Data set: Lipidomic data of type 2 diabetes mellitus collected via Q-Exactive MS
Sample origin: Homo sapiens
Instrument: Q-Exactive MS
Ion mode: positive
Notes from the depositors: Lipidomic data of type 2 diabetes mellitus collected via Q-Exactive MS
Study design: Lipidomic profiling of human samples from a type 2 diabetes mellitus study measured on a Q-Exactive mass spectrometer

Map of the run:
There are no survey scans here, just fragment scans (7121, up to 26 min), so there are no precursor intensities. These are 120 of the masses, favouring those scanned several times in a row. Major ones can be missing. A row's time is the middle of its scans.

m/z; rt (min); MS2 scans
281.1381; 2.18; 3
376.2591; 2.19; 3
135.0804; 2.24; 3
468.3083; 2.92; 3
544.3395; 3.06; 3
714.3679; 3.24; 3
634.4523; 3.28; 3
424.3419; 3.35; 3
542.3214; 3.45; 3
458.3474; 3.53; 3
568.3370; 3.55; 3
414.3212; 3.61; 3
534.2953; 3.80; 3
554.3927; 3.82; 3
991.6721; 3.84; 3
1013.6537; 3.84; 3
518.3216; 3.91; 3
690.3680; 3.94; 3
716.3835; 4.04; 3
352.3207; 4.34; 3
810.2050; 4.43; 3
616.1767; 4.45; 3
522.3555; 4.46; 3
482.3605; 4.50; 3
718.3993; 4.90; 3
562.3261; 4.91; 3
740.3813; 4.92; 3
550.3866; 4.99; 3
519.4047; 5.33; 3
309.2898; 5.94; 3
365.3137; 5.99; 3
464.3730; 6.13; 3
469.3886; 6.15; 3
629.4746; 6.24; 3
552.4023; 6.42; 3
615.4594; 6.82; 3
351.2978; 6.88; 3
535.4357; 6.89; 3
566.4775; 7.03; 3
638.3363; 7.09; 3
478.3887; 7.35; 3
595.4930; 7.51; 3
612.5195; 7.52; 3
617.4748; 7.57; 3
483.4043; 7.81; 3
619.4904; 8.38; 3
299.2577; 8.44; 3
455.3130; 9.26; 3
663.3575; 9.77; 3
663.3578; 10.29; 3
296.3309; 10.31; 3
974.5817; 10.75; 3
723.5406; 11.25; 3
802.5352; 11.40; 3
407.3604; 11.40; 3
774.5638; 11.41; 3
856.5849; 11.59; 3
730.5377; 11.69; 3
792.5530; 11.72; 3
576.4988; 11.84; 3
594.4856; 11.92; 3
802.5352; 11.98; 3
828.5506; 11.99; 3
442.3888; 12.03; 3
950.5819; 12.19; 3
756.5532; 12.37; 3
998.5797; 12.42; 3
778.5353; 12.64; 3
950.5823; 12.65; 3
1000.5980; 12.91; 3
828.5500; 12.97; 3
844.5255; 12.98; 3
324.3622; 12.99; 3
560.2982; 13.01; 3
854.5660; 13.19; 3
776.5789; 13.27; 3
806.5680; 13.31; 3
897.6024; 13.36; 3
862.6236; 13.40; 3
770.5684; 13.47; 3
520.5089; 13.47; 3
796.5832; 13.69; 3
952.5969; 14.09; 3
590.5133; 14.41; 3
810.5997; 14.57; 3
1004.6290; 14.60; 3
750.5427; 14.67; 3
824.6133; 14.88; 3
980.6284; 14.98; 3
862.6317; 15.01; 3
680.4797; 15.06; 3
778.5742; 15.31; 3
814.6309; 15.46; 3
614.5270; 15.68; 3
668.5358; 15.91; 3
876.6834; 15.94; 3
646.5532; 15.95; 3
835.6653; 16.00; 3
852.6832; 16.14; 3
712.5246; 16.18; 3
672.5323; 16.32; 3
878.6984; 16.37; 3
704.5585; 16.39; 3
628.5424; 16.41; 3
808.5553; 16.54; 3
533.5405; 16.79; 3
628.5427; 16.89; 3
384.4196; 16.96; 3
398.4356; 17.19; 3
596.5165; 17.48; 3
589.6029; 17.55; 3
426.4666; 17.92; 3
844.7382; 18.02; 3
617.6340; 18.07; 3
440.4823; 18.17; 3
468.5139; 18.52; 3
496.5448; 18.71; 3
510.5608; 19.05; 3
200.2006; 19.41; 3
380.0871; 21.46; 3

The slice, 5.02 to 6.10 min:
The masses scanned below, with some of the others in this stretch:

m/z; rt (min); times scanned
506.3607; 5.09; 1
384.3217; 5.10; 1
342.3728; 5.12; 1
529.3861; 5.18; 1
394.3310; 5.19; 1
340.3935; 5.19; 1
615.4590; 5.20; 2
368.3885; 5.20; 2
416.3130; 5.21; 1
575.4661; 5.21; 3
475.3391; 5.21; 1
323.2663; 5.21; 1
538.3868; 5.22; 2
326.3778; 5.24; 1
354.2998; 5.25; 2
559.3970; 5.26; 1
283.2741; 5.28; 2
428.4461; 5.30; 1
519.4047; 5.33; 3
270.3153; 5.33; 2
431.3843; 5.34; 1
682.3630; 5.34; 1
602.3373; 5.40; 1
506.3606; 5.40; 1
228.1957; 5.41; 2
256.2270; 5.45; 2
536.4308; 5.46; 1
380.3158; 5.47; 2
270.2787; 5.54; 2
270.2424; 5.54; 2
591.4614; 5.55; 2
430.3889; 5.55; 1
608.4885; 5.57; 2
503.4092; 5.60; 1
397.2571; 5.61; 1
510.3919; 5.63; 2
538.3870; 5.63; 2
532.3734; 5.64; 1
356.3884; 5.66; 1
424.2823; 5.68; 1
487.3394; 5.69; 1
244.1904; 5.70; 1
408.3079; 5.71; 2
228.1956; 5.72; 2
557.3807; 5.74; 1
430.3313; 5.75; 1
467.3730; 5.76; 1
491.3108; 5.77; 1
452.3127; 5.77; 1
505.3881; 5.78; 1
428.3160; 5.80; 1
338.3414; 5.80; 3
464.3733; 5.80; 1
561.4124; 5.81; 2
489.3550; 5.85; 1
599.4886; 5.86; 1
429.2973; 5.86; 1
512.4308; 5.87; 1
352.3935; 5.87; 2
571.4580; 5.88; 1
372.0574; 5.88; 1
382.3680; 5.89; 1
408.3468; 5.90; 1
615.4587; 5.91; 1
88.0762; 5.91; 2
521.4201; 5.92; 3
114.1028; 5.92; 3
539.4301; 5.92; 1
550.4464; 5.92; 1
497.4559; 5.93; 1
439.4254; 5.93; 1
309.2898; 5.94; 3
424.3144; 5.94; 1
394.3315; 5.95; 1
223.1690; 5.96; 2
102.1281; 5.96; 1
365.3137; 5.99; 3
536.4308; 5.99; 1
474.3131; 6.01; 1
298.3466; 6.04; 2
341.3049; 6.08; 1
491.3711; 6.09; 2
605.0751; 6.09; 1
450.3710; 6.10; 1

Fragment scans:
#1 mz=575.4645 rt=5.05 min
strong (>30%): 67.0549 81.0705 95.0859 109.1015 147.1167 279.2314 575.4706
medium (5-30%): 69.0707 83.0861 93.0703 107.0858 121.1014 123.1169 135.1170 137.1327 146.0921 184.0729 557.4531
By mass alone: 137.1327 C10H17+, 135.1170 C10H15+, 123.1169 C9H15+, 121.1014 C9H13+, 109.1015 C8H13+, 107.0858 C8H11+, 95.0859 C7H11+, 93.0703 C7H9+, 83.0861 C6H11+, 81.0705 C6H9+, 67.0549 C5H7+.

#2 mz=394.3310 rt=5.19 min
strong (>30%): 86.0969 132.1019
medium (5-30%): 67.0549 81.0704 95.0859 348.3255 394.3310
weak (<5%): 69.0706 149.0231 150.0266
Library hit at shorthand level: FA 18:2 amide of leucine | C24H43NO3 | [M+H]+. Class: N-acyl amide.
Fragment ions: 67.0549 C5H7+; 69.0706 C5H9+; 81.0704 C6H9+; 86.0969 C5H12N+; 95.0859 C7H11+; 132.1019 C6H14NO2+; 394.3310 C24H44NO3+ precursor

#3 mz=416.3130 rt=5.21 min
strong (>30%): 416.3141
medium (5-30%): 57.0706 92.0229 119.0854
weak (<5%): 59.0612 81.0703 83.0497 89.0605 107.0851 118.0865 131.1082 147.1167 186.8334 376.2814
Comes out with scan 2, and together they fit one molecule, C24H43NO3, as [M+H]+ there and [M+Na]+ here. A weak lead: FA 18:2 amide of leucine, C24H43NO3, [M+Na]+. This ion alone may not settle the call. (p = 0.61).
Fragment ions: 57.0706 C4H9+; 81.0703 C6H9+; 83.0497 C5H7O+; 107.0851 C8H11+; 118.0865 C5H12NO2+; 119.0854 C9H11+; 147.1167 C11H15+; 416.3141 C24H43NNaO3+ precursor

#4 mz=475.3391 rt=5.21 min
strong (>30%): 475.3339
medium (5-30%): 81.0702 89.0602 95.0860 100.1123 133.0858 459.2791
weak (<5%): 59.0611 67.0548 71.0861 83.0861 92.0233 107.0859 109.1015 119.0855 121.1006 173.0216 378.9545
By mass alone: 119.0855 C9H11+, 109.1015 C8H13+, 107.0859 C8H11+, 100.1123 C6H14N+, 95.0860 C7H11+, 89.0602 C4H9O2+, 83.0861 C6H11+, 81.0702 C6H9+, 71.0861 C5H11+, 67.0548 C5H7+. Possible markers: 89.0602 (polyethylene glycol unit).

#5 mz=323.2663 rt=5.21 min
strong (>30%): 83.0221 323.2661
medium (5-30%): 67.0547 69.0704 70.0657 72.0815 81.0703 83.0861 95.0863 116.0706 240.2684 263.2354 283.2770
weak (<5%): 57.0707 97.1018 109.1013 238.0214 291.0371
By mass alone: 116.0706 C5H10NO2+, 83.0861 C6H11+, 81.0703 C6H9+, 72.0815 C4H10N+, 70.0657 C4H8N+, 69.0704 C5H9+, 67.0547 C5H7+. Possible markers: 70.0657 (proline immonium).

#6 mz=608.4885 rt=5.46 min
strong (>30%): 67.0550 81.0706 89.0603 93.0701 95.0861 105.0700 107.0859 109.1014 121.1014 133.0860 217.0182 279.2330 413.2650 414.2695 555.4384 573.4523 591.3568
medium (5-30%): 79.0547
Best ion formula, uncertain: C36H66NO6+. (p = 0.69).
Fragment ions: 67.0550 C5H7+; 79.0547 C6H7+; 81.0706 C6H9+; 93.0701 C7H9+; 95.0861 C7H11+; 105.0700 C8H9+; 107.0859 C8H11+; 109.1014 C8H13+; 121.1014 C9H13+; 279.2330 C18H31O2+; 573.4523 C36H61O5+ (H2O + NH3 lost)

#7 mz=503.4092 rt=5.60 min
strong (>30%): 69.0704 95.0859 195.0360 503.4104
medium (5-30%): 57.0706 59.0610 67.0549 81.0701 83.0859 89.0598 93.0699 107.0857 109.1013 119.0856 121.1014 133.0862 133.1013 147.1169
Ion formula C32H55O4+; adduct and structure open. (p = 0.95).
Fragment ions: 57.0706 C4H9+; 67.0549 C5H7+; 69.0704 C5H9+; 81.0701 C6H9+; 83.0859 C6H11+; 93.0699 C7H9+; 95.0859 C7H11+; 107.0857 C8H11+; 109.1013 C8H13+; 119.0856 C9H11+; 121.1014 C9H13+; 133.1013 C10H13+; 147.1169 C11H15+; 503.4104 C32H55O4+ precursor

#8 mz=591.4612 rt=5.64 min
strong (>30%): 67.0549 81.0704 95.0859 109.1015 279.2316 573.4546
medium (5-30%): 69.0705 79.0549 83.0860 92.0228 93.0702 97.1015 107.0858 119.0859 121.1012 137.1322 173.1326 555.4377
Ion formula C36H63O6+; adduct and structure open. (p = 0.99).
Fragment ions: 67.0549 C5H7+; 69.0705 C5H9+; 79.0549 C6H7+; 81.0704 C6H9+; 83.0860 C6H11+; 93.0702 C7H9+; 95.0859 C7H11+; 97.1015 C7H13+; 107.0858 C8H11+; 109.1015 C8H13+; 119.0859 C9H11+; 121.1012 C9H13+; 137.1322 C10H17+; 173.1326 C13H17+; 573.4546 C36H61O5+ (H2O lost)

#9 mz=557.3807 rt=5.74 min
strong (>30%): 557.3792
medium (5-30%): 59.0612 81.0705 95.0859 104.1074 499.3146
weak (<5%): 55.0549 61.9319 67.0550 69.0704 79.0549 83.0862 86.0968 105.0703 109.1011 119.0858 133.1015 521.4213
By mass alone: 133.1015 C10H13+, 119.0858 C9H11+, 109.1011 C8H13+, 105.0703 C8H9+, 104.1074 C5H14NO+, 95.0859 C7H11+, 86.0968 C5H12N+, 83.0862 C6H11+, 81.0705 C6H9+, 79.0549 C6H7+, 69.0704 C5H9+. Possible markers: 104.1074 (choline), 86.0968 (leucine or isoleucine immonium).

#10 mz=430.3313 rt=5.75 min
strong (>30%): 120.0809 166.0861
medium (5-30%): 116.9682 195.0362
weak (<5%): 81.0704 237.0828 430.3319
Likely formula C27H43NO3 ([M+H]+, ion C27H44NO3+). (p = 0.97). Likely class: Carboxylic acids and derivatives.
Fragment ions: 120.0809 C8H10N+; 166.0861 C9H12NO2+; 430.3319 C27H44NO3+ precursor

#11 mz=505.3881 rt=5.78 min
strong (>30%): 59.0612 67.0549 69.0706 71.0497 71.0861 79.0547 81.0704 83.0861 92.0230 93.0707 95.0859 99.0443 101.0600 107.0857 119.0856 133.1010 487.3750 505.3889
Level 4: C31H53O5+.
Fragment ions: 67.0549 C5H7+; 69.0706 C5H9+; 71.0497 C4H7O+; 71.0861 C5H11+; 79.0547 C6H7+; 81.0704 C6H9+; 83.0861 C6H11+; 93.0707 C7H9+; 95.0859 C7H11+; 99.0443 C5H7O2+; 101.0600 C5H9O2+; 107.0857 C8H11+; 119.0856 C9H11+; 133.1010 C10H13+; 505.3889 C31H53O5+ precursor

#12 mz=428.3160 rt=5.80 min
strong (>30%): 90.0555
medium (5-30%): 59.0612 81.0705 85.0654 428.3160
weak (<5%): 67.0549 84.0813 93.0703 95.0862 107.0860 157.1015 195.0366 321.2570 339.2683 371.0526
Ion formula C27H42NO3+; adduct and structure open. (p = 0.99). Likely class: Steroids and steroid derivatives.
Chance of each structure for C27H45NO5 [M+H-2H2O]+: Ala-HDCA, CC(NC(=O)CCC(C)C1CCC2C3CC(O)C4CC(O)CCC4(C)C3CCC12C)C(=O)O (in silico) (0.12); COC1CCC2(C)C(C1)CC(O)C1C2CCC2(C)C(C(C)CCC(=O)NCC(=O)O)CCC12 (0.10); COC1CC2CC(O)CCC2(C)C2CCC3(C)C(C(C)CCC(=O)NCC(=O)O)CCC3C12 (0.04); other (0.74)
Fragment ions: 81.0705 C6H9+; 85.0654 C5H9O+; 90.0555 C3H8NO2+; 93.0703 C7H9+; 95.0862 C7H11+; 339.2683 C24H35O+ (C3H7NO2 lost); 428.3160 C27H42NO3+ precursor

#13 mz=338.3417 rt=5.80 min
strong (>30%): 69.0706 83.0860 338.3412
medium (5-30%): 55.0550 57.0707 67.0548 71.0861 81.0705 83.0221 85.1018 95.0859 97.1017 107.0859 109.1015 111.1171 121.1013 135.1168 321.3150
Likely formula C22H43NO ([M+H]+, ion C22H44NO+). (p = 0.92). Likely class: Fatty Acyls.
Fragment ions: 55.0550 C4H7+; 57.0707 C4H9+; 67.0548 C5H7+; 69.0706 C5H9+; 71.0861 C5H11+; 81.0705 C6H9+; 83.0860 C6H11+; 85.1018 C6H13+; 95.0859 C7H11+; 97.1017 C7H13+; 107.0859 C8H11+; 109.1015 C8H13+; 111.1171 C8H15+; 121.1013 C9H13+; 135.1168 C10H15+; 338.3412 C22H44NO+ precursor

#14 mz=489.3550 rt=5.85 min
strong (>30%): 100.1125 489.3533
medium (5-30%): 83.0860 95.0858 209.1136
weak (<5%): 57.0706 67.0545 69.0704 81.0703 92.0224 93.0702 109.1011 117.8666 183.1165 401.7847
By mass alone: 109.1011 C8H13+, 100.1125 C6H14N+, 95.0858 C7H11+, 93.0702 C7H9+, 83.0860 C6H11+, 81.0703 C6H9+, 69.0704 C5H9+, 67.0545 C5H7+.

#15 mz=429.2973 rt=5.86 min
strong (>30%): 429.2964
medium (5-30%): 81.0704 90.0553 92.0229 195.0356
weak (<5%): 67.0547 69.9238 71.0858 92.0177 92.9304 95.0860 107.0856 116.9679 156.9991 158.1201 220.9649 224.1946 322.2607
Ion formula C25H42NaO4+; adduct and structure open. This ion alone may not settle the call.

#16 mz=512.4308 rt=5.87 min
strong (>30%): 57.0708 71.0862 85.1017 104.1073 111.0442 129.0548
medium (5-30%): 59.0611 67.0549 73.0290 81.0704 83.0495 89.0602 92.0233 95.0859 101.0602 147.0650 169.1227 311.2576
By mass alone: 169.1227 C10H17O2+, 129.0548 C6H9O3+, 111.0442 C6H7O2+, 104.1073 C5H14NO+, 101.0602 C5H9O2+, 95.0859 C7H11+, 89.0602 C4H9O2+, 85.1017 C6H13+, 83.0495 C5H7O+, 81.0704 C6H9+, 73.0290 C3H5O2+, 71.0862 C5H11+, 67.0549 C5H7+. Possible markers: 104.1073 (choline), 89.0602 (polyethylene glycol unit).

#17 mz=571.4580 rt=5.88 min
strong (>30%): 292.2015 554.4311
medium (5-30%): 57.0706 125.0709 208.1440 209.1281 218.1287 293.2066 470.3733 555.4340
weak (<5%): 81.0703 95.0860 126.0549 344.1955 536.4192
Best ion formula, uncertain: C34H59N4O3+.

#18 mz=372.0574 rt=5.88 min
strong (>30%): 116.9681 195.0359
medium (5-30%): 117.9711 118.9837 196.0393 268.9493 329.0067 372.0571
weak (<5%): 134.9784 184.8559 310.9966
Candidate ion formulas, none certain: C16H16FKN3O2S+, score 0.45.

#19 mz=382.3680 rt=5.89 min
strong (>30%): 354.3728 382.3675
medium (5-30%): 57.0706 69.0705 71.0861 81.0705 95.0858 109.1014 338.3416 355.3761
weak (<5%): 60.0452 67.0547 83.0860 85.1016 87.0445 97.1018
Ion formula C24H48NO2+; adduct and structure open.

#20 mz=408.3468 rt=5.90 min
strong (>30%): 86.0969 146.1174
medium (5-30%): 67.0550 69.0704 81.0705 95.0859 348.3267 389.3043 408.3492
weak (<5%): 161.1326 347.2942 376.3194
Likely formula C25H45NO3 ([M+H]+, ion C25H46NO3+). (p = 0.90). Likely class: Carboxylic acids and derivatives.
Fragment ions: 67.0550 C5H7+; 69.0704 C5H9+; 81.0705 C6H9+; 86.0969 C5H12N+; 95.0859 C7H11+; 146.1174 C7H16NO2+; 161.1326 C12H17+; 348.3267 C23H42NO+ (C2H4O2 lost); 408.3492 C25H46NO3+ precursor

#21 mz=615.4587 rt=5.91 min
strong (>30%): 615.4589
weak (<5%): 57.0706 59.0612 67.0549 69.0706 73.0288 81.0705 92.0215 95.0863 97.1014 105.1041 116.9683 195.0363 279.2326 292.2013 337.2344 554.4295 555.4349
Best ion formula, uncertain: C36H64NaO6+.

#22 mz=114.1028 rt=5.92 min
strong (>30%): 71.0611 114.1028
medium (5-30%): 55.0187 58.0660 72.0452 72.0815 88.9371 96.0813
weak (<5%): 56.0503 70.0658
Likely formula C5H11N3 ([M+H]+, ion C5H12N3+). (p = 0.73).
Fragment ions: 58.0660 C3H8N+ (C2H4N2 lost); 70.0658 C4H8N+ (CH4N2 lost); 71.0611 C3H7N2+ (C2H5N lost); 72.0815 C4H10N+ (CH2N2 lost); 114.1028 C5H12N3+ precursor

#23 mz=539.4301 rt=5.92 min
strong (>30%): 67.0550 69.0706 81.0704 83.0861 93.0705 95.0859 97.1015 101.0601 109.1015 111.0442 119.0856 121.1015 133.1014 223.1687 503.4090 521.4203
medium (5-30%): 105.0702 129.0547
Losses from the precursor: H2O to 521.4203. By mass alone: 133.1014 C10H13+, 129.0547 C6H9O3+, 121.1015 C9H13+, 119.0856 C9H11+, 111.0442 C6H7O2+, 109.1015 C8H13+, 105.0702 C8H9+, 101.0601 C5H9O2+, 97.1015 C7H13+, 95.0859 C7H11+, 93.0705 C7H9+, 83.0861 C6H11+, 81.0704 C6H9+, 69.0706 C5H9+.

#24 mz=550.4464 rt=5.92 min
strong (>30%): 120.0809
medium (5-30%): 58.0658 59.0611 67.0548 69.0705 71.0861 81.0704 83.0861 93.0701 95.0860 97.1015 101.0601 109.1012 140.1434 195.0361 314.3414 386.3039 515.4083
Candidate ion formulas, none certain: C33H60NO5+, score 0.87. Under C33H60NO5+: fragment formulas: 109.1012 C8H13+, 101.0601 C5H9O2+, 97.1015 C7H13+, 95.0860 C7H11+, 93.0701 C7H9+, 83.0861 C6H11+, 81.0704 C6H9+, 71.0861 C5H11+, 69.0705 C5H9+, 67.0548 C5H7+.

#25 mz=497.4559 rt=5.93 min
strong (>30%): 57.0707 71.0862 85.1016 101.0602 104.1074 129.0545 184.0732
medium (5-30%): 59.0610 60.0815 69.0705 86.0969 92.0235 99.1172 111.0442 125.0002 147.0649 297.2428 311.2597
By mass alone: 129.0545 C6H9O3+, 111.0442 C6H7O2+, 104.1074 C5H14NO+, 101.0602 C5H9O2+, 99.1172 C7H15+, 86.0969 C5H12N+, 85.1016 C6H13+, 71.0862 C5H11+, 69.0705 C5H9+, 59.0610 C2H7N2+. Possible markers: 104.1074 (choline).

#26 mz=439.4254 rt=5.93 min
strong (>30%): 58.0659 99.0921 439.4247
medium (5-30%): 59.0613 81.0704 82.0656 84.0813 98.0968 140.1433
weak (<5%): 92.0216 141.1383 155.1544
Best ion formula, uncertain: C27H55N2O2+. (p = 0.67).
Fragment ions: 58.0659 C3H8N+; 59.0613 C2H7N2+; 81.0704 C6H9+; 82.0656 C5H8N+; 84.0813 C5H10N+; 98.0968 C6H12N+; 99.0921 C5H11N2+; 140.1433 C9H18N+; 141.1383 C8H17N2+; 155.1544 C9H19N2+; 439.4247 C27H55N2O2+ precursor

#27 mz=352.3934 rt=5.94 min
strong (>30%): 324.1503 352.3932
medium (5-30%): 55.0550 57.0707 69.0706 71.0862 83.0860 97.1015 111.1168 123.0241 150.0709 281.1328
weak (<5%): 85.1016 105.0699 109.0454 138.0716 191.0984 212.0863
Best ion formula, uncertain: C24H50N+.

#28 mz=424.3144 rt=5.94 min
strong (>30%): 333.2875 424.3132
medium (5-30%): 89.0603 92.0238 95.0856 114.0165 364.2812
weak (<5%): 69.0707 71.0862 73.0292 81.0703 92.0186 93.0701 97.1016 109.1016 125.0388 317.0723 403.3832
By mass alone: 109.1016 C8H13+, 97.1016 C7H13+, 95.0856 C7H11+, 93.0701 C7H9+, 89.0603 C4H9O2+, 81.0703 C6H9+, 71.0862 C5H11+.

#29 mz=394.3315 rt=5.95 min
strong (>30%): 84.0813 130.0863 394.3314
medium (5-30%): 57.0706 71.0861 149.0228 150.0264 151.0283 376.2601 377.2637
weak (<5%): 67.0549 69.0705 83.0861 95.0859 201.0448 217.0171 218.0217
Ion formula C24H44NO3+; adduct and structure open. (p = 0.99). Likely class: Carboxylic acids and derivatives.
Fragment ions: 57.0706 C4H9+; 71.0861 C5H11+; 83.0861 C6H11+; 84.0813 C5H10N+; 95.0859 C7H11+; 130.0863 C6H12NO2+; 394.3314 C24H44NO3+ precursor

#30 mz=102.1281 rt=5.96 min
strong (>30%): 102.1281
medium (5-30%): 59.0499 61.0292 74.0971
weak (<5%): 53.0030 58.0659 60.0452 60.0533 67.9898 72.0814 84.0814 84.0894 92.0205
Best ion formula, uncertain: C6H16N+.

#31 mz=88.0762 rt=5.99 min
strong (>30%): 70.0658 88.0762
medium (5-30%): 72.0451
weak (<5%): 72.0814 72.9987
Likely formula C4H9NO ([M+H]+, ion C4H10NO+). (p = 0.83).
Fragment ions: 70.0658 C4H8N+ (H2O lost); 72.0451 C3H6NO+ (CH4 lost); 88.0762 C4H10NO+ precursor

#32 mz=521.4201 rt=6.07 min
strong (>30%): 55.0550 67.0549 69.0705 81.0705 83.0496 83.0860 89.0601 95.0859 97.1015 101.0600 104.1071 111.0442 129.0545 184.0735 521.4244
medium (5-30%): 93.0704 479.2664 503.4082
By mass alone: 129.0545 C6H9O3+, 111.0442 C6H7O2+, 104.1071 C5H14NO+, 101.0600 C5H9O2+, 97.1015 C7H13+, 95.0859 C7H11+, 93.0704 C7H9+, 89.0601 C4H9O2+, 83.0860 C6H11+, 83.0496 C5H7O+, 81.0705 C6H9+, 69.0705 C5H9+, 67.0549 C5H7+. Possible markers: 104.1071 (choline), 89.0601 (polyethylene glycol unit).

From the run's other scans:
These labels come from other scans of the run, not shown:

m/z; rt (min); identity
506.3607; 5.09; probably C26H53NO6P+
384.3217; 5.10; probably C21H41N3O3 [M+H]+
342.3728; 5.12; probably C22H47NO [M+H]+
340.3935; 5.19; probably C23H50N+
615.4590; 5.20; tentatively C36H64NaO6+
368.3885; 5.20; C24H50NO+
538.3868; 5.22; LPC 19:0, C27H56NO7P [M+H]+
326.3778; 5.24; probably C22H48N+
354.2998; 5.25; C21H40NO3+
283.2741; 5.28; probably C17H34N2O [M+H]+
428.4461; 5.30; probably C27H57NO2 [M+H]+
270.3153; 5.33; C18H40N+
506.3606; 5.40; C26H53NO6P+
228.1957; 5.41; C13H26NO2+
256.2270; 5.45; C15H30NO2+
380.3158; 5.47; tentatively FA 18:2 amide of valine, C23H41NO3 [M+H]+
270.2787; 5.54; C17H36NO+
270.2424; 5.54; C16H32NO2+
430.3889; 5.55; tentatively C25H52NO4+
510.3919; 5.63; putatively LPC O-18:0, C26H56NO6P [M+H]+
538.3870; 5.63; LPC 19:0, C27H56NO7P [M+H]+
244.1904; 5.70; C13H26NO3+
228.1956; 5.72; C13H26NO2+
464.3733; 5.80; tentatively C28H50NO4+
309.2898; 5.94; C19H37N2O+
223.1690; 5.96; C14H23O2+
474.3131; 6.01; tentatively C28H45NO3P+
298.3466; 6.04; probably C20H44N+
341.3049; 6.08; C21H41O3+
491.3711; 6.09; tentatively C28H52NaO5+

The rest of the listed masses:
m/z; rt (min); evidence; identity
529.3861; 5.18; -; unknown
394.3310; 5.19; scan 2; putatively FA 18:2 amide of leucine, C24H43NO3 [M+H]+
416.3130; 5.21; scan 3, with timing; probably [M+Na]+ of the molecule that gives 394.3310 (putatively FA 18:2 amide of leucine)
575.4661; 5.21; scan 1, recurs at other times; unknown (perhaps background, or a peak's tail)
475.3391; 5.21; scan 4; unknown
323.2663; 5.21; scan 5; unknown
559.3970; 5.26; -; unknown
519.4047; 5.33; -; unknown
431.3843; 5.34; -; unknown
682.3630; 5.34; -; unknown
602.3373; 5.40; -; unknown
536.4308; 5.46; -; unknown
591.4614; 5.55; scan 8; C36H63O6+
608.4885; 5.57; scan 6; tentatively C36H66NO6+
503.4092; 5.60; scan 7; C32H55O4+
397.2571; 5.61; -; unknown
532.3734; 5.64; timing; probably [M+Na]+ of the molecule that gives 510.3919 (putatively LPC O-18:0)
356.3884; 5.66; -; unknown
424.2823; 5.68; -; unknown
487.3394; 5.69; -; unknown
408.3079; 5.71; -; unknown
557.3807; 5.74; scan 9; unknown
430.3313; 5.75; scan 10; probably C27H43NO3 [M+H]+
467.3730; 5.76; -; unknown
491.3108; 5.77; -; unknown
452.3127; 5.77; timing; probably [M+Na]+ of the molecule that gives 430.3313 (C27H43NO3)
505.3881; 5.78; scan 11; C31H53O5+
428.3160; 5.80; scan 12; C27H42NO3+
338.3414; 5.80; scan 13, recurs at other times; probably C22H43NO [M+H]+ (perhaps background, or a peak's tail)
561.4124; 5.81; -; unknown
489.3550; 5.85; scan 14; unknown
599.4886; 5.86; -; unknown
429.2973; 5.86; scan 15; probably C25H42NaO4+
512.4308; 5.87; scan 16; unknown
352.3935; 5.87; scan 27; tentatively C24H50N+
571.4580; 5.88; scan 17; tentatively C34H59N4O3+
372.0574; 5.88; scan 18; unknown
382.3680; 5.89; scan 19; probably C24H48NO2+
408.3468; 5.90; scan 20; probably C25H45NO3 [M+H]+
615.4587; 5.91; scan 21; tentatively C36H64NaO6+
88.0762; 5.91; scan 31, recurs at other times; probably C4H9NO [M+H]+ (perhaps background, or a peak's tail)
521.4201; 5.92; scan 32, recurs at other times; unknown (perhaps background, or a peak's tail)
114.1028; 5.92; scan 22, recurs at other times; probably C5H11N3 [M+H]+ (perhaps background, or a peak's tail)
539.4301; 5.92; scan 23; unknown
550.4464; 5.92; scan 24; unknown
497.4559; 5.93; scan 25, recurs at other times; unknown (perhaps background, or a peak's tail)
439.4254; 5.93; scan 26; tentatively C27H55N2O2+
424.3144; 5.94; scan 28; unknown
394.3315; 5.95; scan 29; C24H44NO3+
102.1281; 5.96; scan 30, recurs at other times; tentatively C6H16N+ (perhaps background, or a peak's tail)
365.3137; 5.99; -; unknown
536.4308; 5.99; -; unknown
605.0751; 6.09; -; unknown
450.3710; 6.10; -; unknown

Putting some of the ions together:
- At 5.19 min, 2 masses probably come from one molecule, putatively FA 18:2 amide of leucine (C24H43NO3): 394.3310 [M+H]+ and 416.3130 [M+Na]+.
- At 5.63 min, 2 masses probably come from one molecule, putatively LPC O-18:0 (C26H56NO6P): 510.3919 [M+H]+ and 532.3734 [M+Na]+.
- At 5.75 min, 2 masses probably come from one molecule, C27H43NO3: 430.3313 [M+H]+ and 452.3127 [M+Na]+.